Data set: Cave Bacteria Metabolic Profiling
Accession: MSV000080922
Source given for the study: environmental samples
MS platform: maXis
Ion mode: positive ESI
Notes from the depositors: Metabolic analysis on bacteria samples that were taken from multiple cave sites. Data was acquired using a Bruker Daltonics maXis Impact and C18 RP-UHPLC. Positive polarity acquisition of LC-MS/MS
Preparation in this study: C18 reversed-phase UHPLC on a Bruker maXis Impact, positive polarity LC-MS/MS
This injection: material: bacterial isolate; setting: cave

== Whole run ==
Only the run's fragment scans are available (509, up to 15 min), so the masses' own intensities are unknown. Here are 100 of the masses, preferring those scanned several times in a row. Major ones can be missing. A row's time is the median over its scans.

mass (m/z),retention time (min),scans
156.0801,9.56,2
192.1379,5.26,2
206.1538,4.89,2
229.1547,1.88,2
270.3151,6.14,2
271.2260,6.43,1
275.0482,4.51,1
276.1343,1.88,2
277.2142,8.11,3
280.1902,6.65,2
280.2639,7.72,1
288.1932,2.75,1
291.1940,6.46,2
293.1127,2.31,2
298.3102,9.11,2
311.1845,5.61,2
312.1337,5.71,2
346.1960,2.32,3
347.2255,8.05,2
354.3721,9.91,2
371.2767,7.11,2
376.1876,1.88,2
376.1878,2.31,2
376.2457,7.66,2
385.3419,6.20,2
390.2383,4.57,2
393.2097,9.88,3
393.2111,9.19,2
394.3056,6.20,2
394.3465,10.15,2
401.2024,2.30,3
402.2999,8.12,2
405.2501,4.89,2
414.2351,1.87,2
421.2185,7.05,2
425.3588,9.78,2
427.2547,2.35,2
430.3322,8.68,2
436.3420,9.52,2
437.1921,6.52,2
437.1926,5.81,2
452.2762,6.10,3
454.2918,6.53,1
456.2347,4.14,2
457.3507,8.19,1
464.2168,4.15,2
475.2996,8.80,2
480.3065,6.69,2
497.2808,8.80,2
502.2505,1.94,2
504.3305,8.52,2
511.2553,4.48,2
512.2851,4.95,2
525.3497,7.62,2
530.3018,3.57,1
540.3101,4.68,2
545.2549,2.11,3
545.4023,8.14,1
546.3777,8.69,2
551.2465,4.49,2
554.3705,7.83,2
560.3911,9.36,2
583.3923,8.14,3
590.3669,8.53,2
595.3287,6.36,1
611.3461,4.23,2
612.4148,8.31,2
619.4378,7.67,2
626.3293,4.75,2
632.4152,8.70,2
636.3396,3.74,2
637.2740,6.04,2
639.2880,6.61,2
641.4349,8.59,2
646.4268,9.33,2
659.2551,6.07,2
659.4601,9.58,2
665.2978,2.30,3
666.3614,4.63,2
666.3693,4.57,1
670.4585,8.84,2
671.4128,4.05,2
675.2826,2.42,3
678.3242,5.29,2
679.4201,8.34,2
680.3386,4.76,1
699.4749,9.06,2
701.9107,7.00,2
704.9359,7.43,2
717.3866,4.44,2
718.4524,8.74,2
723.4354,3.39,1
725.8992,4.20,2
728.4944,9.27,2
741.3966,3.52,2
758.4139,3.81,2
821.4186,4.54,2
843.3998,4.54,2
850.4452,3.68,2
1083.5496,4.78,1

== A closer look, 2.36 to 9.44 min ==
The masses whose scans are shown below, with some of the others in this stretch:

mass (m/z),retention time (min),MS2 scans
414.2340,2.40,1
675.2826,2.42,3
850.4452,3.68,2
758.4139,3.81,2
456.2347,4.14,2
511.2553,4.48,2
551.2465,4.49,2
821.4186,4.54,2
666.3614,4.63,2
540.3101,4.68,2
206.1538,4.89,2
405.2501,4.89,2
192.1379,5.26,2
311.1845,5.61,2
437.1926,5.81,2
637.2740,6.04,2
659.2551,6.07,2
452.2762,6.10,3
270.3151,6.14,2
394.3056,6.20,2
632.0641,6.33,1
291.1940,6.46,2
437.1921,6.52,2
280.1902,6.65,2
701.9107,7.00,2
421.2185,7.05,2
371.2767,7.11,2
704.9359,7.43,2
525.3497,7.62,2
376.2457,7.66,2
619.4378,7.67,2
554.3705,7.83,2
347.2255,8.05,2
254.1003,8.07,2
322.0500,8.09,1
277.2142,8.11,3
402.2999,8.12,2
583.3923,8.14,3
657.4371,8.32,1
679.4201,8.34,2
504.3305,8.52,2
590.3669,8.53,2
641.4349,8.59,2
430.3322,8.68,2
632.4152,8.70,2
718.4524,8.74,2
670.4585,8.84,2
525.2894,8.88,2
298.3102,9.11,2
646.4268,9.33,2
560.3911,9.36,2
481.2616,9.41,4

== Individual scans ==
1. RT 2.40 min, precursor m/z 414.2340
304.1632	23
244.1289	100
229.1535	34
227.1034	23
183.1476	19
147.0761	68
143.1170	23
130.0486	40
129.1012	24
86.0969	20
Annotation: Ion C18H32N5O6+, likely [M+H]+ of C18H31N5O6; structure open. This scan alone may not settle the call. Estimated probability 0.76.
Annotated peaks: 86.0969 = C5H12N+; 129.1012 = C6H13N2O+; 143.1170 = C7H15N2O+; 147.0761 = C5H11N2O3+; 227.1034 = C10H15N2O4+ loss of C8H17N3O2; 229.1535 = C11H21N2O3+ loss of C7H11N3O3; 244.1289 = C10H18N3O4+ loss of C8H14N2O2

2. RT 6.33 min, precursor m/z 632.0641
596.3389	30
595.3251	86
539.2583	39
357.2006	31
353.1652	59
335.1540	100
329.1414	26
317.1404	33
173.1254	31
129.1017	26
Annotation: No confident match or formula.

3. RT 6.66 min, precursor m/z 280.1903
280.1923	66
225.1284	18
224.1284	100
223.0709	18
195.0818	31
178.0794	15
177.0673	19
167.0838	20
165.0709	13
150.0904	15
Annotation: Ion formula C16H26NO3+; adduct and structure open. This scan alone may not settle the call.

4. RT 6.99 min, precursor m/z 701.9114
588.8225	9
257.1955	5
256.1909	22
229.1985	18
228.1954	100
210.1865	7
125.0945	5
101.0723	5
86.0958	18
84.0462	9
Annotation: Fragments with one fitting formula: 101.0723 C4H9N2O+, 86.0958 C5H12N+, 84.0462 C4H6NO+.

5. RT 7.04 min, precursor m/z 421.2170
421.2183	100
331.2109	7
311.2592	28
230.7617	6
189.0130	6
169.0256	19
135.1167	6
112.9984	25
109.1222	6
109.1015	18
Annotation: Unknown.

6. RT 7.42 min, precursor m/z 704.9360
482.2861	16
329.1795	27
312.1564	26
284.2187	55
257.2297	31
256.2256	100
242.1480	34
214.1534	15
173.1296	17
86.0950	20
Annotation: Fragments with one fitting formula: 86.0950 C5H12N+.

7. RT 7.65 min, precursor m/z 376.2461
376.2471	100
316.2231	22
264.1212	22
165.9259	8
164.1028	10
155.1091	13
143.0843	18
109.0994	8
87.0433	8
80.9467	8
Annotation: Ion formula probably C22H34NO4+. This scan alone may not settle the call.

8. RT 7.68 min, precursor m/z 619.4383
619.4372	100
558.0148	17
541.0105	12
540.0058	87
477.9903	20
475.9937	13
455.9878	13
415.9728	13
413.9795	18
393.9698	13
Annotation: Ion formula probably C31H64NaO10+. This ion alone may not settle the call. Some main peaks are unassigned, so the spectrum may be mixed.

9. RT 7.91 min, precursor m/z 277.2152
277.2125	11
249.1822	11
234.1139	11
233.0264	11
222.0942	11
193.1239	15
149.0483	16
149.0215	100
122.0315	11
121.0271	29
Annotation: Ion formula probably C18H29O2+. This scan alone may not settle the call. Some main peaks are unassigned, so the spectrum may be mixed.

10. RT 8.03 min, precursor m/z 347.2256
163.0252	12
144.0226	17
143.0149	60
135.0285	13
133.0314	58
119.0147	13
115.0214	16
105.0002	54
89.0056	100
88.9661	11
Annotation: Ion formula probably C18H35O4S+. Estimated probability 0.58.
Candidates for C18H34O4S [M+H]+, with the chance of each: 3-(3-dodecoxy-3-oxopropyl)sulfanylpropanoic acid, CCCCCCCCCCCCOC(=O)CCSCCC(=O)O 0.14; 3-[3-(10-methylundecoxy)-3-oxopropyl]sulfanylpropanoic acid, CC(C)CCCCCCCCCOC(=O)CCSCCC(=O)O 0.08; CCC(CC)COC(=O)CCSCCC(=O)OCC(CC)CC 0.07; hexyl 3-(3-hexoxy-3-oxopropyl)sulfanylpropanoate, CCCCCCOC(=O)CCSCCC(=O)OCCCCCC 0.04; other 0.67
Annotated peaks: 89.0056 = C3H5OS+; 105.0002 = C3H5O2S+; 115.0214 = C5H7OS+; 133.0314 = C5H9O2S+; 143.0149 = C6H7O2S+

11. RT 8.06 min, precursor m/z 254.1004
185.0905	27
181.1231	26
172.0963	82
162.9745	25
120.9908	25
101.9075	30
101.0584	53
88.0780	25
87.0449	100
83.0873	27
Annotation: Fragments with one fitting formula: 87.0449 C4H7O2+, 83.0873 C6H11+. Candidate ion formulas, none certain: C12H16NO5+ 0.20.

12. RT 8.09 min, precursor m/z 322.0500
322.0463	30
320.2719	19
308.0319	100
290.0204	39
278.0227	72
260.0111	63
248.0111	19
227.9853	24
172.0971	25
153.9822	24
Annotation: Candidate ion formulas, none certain: C13H12N3O5S+ 0.26.

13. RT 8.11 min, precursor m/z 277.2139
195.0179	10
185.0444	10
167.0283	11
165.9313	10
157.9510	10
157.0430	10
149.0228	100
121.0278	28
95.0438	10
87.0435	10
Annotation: Ion formula C16H30NaO2+; adduct and structure open. This ion alone may not settle the call. Some main peaks are unassigned, so the spectrum may be mixed.

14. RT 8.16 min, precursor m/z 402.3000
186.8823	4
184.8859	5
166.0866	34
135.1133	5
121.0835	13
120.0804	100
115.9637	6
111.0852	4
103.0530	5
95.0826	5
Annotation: A weak lead: FA 16:1 amide of phenylalanine, C25H39NO3, [M+H]+. Estimated probability 0.58.
Annotated peaks: 103.0530 = C8H7+; 120.0804 = C8H10N+; 166.0866 = C9H12NO2+

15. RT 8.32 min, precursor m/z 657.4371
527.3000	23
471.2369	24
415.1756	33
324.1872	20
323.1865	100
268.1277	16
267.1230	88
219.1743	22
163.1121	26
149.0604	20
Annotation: [M+H]+ of C39H60O8; best candidate, uncertain: CC(C)(C)c1cc(CCC(=O)OCC(CO)(CO)COC(=O)CCc2cc(C(C)(C)C)c(O)c(C(C)(C)C)c2)cc(C(C)(C)C)c1O. Estimated probability 0.64.
Candidates for C39H60O8 [M+H]+, with the chance of each: CC(C)(C)c1cc(CCC(=O)OCC(CO)(CO)COC(=O)CCc2cc(C(C)(C)C)c(O)c(C(C)(C)C)c2)cc(C(C)(C)C)c1O 0.64; CC(C)(C)c1cc(CCC(=O)OCC(C)(COC(=O)CCc2cc(C(C)(C)C)c(O)c(C(C)(C)C)c2)C(O)O)cc(C(C)(C)C)c1O 0.07; other 0.29
Annotated peaks: 149.0604 = C9H9O2+; 163.1121 = C11H15O+; 219.1743 = C15H23O+; 267.1230 = C14H19O5+; 323.1865 = C18H27O5+; 415.1756 = C23H27O7+; 471.2369 = C27H35O7+ loss of C12H26O; 527.3000 = C31H43O7+ loss of C8H18O

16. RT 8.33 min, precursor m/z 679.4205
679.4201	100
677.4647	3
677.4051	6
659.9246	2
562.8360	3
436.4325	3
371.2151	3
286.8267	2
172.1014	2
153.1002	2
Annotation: Comes out with scan 15, and the two masses fit one molecule, C39H60O8, as [M+H]+ there and [M+Na]+ here. That would make the ion C39H60NaO8+.

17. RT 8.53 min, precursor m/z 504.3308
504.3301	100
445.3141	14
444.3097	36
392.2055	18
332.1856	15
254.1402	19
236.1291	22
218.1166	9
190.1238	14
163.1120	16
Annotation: Ion formula probably C27H47NNaO6+. Estimated probability 0.61.
Annotated peaks: 163.1120 = C11H15O+; 190.1238 = C12H16NO+; 236.1291 = C13H18NO3+; 254.1402 = C13H20NO4+; 332.1856 = C17H27NNaO4+ loss of C10H20O2; 392.2055 = C19H31NNaO6+ loss of C8H16; 444.3097 = C25H43NNaO4+ loss of C2H4O2; 504.3301 = precursor

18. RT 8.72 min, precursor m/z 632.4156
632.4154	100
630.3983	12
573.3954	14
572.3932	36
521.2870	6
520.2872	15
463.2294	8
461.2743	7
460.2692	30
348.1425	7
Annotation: Ion formula probably C34H59NNaO8+. This scan alone may not settle the call. Estimated probability 0.73.
Annotated peaks: 348.1425 = C16H23NNaO6+; 460.2692 = C24H39NNaO6+ loss of C10H20O2; 463.2294 = C23H36NaO8+ loss of C11H23N; 520.2872 = C26H43NNaO8+ loss of C8H16; 572.3932 = C32H55NNaO6+ loss of C2H4O2; 632.4154 = precursor

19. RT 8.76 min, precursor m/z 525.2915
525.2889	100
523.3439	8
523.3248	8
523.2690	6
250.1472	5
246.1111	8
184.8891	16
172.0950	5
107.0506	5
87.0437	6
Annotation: Fragments with one fitting formula: 87.0437 C4H7O2+.

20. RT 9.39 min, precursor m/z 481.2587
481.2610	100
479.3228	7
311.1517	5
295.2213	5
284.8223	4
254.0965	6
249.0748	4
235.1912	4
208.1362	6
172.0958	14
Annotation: Unknown.

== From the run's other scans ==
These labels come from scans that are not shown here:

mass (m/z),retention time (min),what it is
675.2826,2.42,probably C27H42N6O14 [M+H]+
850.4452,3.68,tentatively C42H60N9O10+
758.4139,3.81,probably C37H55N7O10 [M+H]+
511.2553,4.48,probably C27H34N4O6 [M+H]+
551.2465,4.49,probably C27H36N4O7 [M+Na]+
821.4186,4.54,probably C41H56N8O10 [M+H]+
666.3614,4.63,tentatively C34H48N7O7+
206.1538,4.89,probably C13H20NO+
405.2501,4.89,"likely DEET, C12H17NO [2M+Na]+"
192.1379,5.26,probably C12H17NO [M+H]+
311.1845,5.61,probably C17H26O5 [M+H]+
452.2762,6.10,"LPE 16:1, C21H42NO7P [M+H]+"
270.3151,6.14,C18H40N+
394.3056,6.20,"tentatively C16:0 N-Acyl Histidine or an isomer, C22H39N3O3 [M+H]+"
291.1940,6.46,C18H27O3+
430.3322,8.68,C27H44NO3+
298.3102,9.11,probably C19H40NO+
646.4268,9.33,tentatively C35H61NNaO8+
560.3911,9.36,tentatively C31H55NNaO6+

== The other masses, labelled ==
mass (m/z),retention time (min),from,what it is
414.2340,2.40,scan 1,probably C18H31N5O6 [M+H]+
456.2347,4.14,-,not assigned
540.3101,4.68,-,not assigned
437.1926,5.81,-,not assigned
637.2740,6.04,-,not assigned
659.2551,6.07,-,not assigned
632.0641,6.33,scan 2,not assigned
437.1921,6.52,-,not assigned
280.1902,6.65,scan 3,probably C16H26NO3+
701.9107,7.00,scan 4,not assigned
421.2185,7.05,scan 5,not assigned
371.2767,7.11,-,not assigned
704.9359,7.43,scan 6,not assigned
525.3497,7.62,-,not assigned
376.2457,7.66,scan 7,tentatively C22H34NO4+
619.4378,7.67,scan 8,tentatively C31H64NaO10+ (the spectrum may be mixed)
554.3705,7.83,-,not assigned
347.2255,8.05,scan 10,tentatively C18H35O4S+
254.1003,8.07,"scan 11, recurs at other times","not assigned (perhaps background, or a peak's tail)"
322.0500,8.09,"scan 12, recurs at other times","not assigned (perhaps background, or a peak's tail)"
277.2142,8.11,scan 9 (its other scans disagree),tentatively C18H29O2+ (the spectrum may be mixed)
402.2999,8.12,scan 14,"tentatively FA 16:1 amide of phenylalanine, C25H39NO3 [M+H]+"
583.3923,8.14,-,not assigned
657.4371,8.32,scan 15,"tentatively CC(C)(C)c1cc(CCC(=O)OCC(CO)(CO)COC(=O)CCc2cc(C(C)(C)C)c(O)c(C(C)(C)C)c2)cc(C(C)(C)C)c1O, C39H60O8 [M+H]+, usually a lab contaminant"
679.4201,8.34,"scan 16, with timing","probably [M+Na]+ of the molecule that gives 657.4371 (C39H60O8), usually a lab contaminant"
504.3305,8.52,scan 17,tentatively C27H47NNaO6+
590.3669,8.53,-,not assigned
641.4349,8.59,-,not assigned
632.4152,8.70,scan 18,tentatively C34H59NNaO8+
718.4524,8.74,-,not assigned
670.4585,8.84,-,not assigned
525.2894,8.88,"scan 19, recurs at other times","not assigned (perhaps background, or a peak's tail)"
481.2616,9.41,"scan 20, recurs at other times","not assigned (perhaps background, or a peak's tail)"

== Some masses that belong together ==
- At 8.32 min, 2 masses probably come from one molecule, tentatively CC(C)(C)c1cc(CCC(=O)OCC(CO)(CO)COC(=O)CCc2cc(C(C)(C)C)c(O)c(C(C)(C)C)c2)cc(C(C)(C)C)c1O (C39H60O8), usually a lab contaminant: 657.4371 [M+H]+ and 679.4201 [M+Na]+.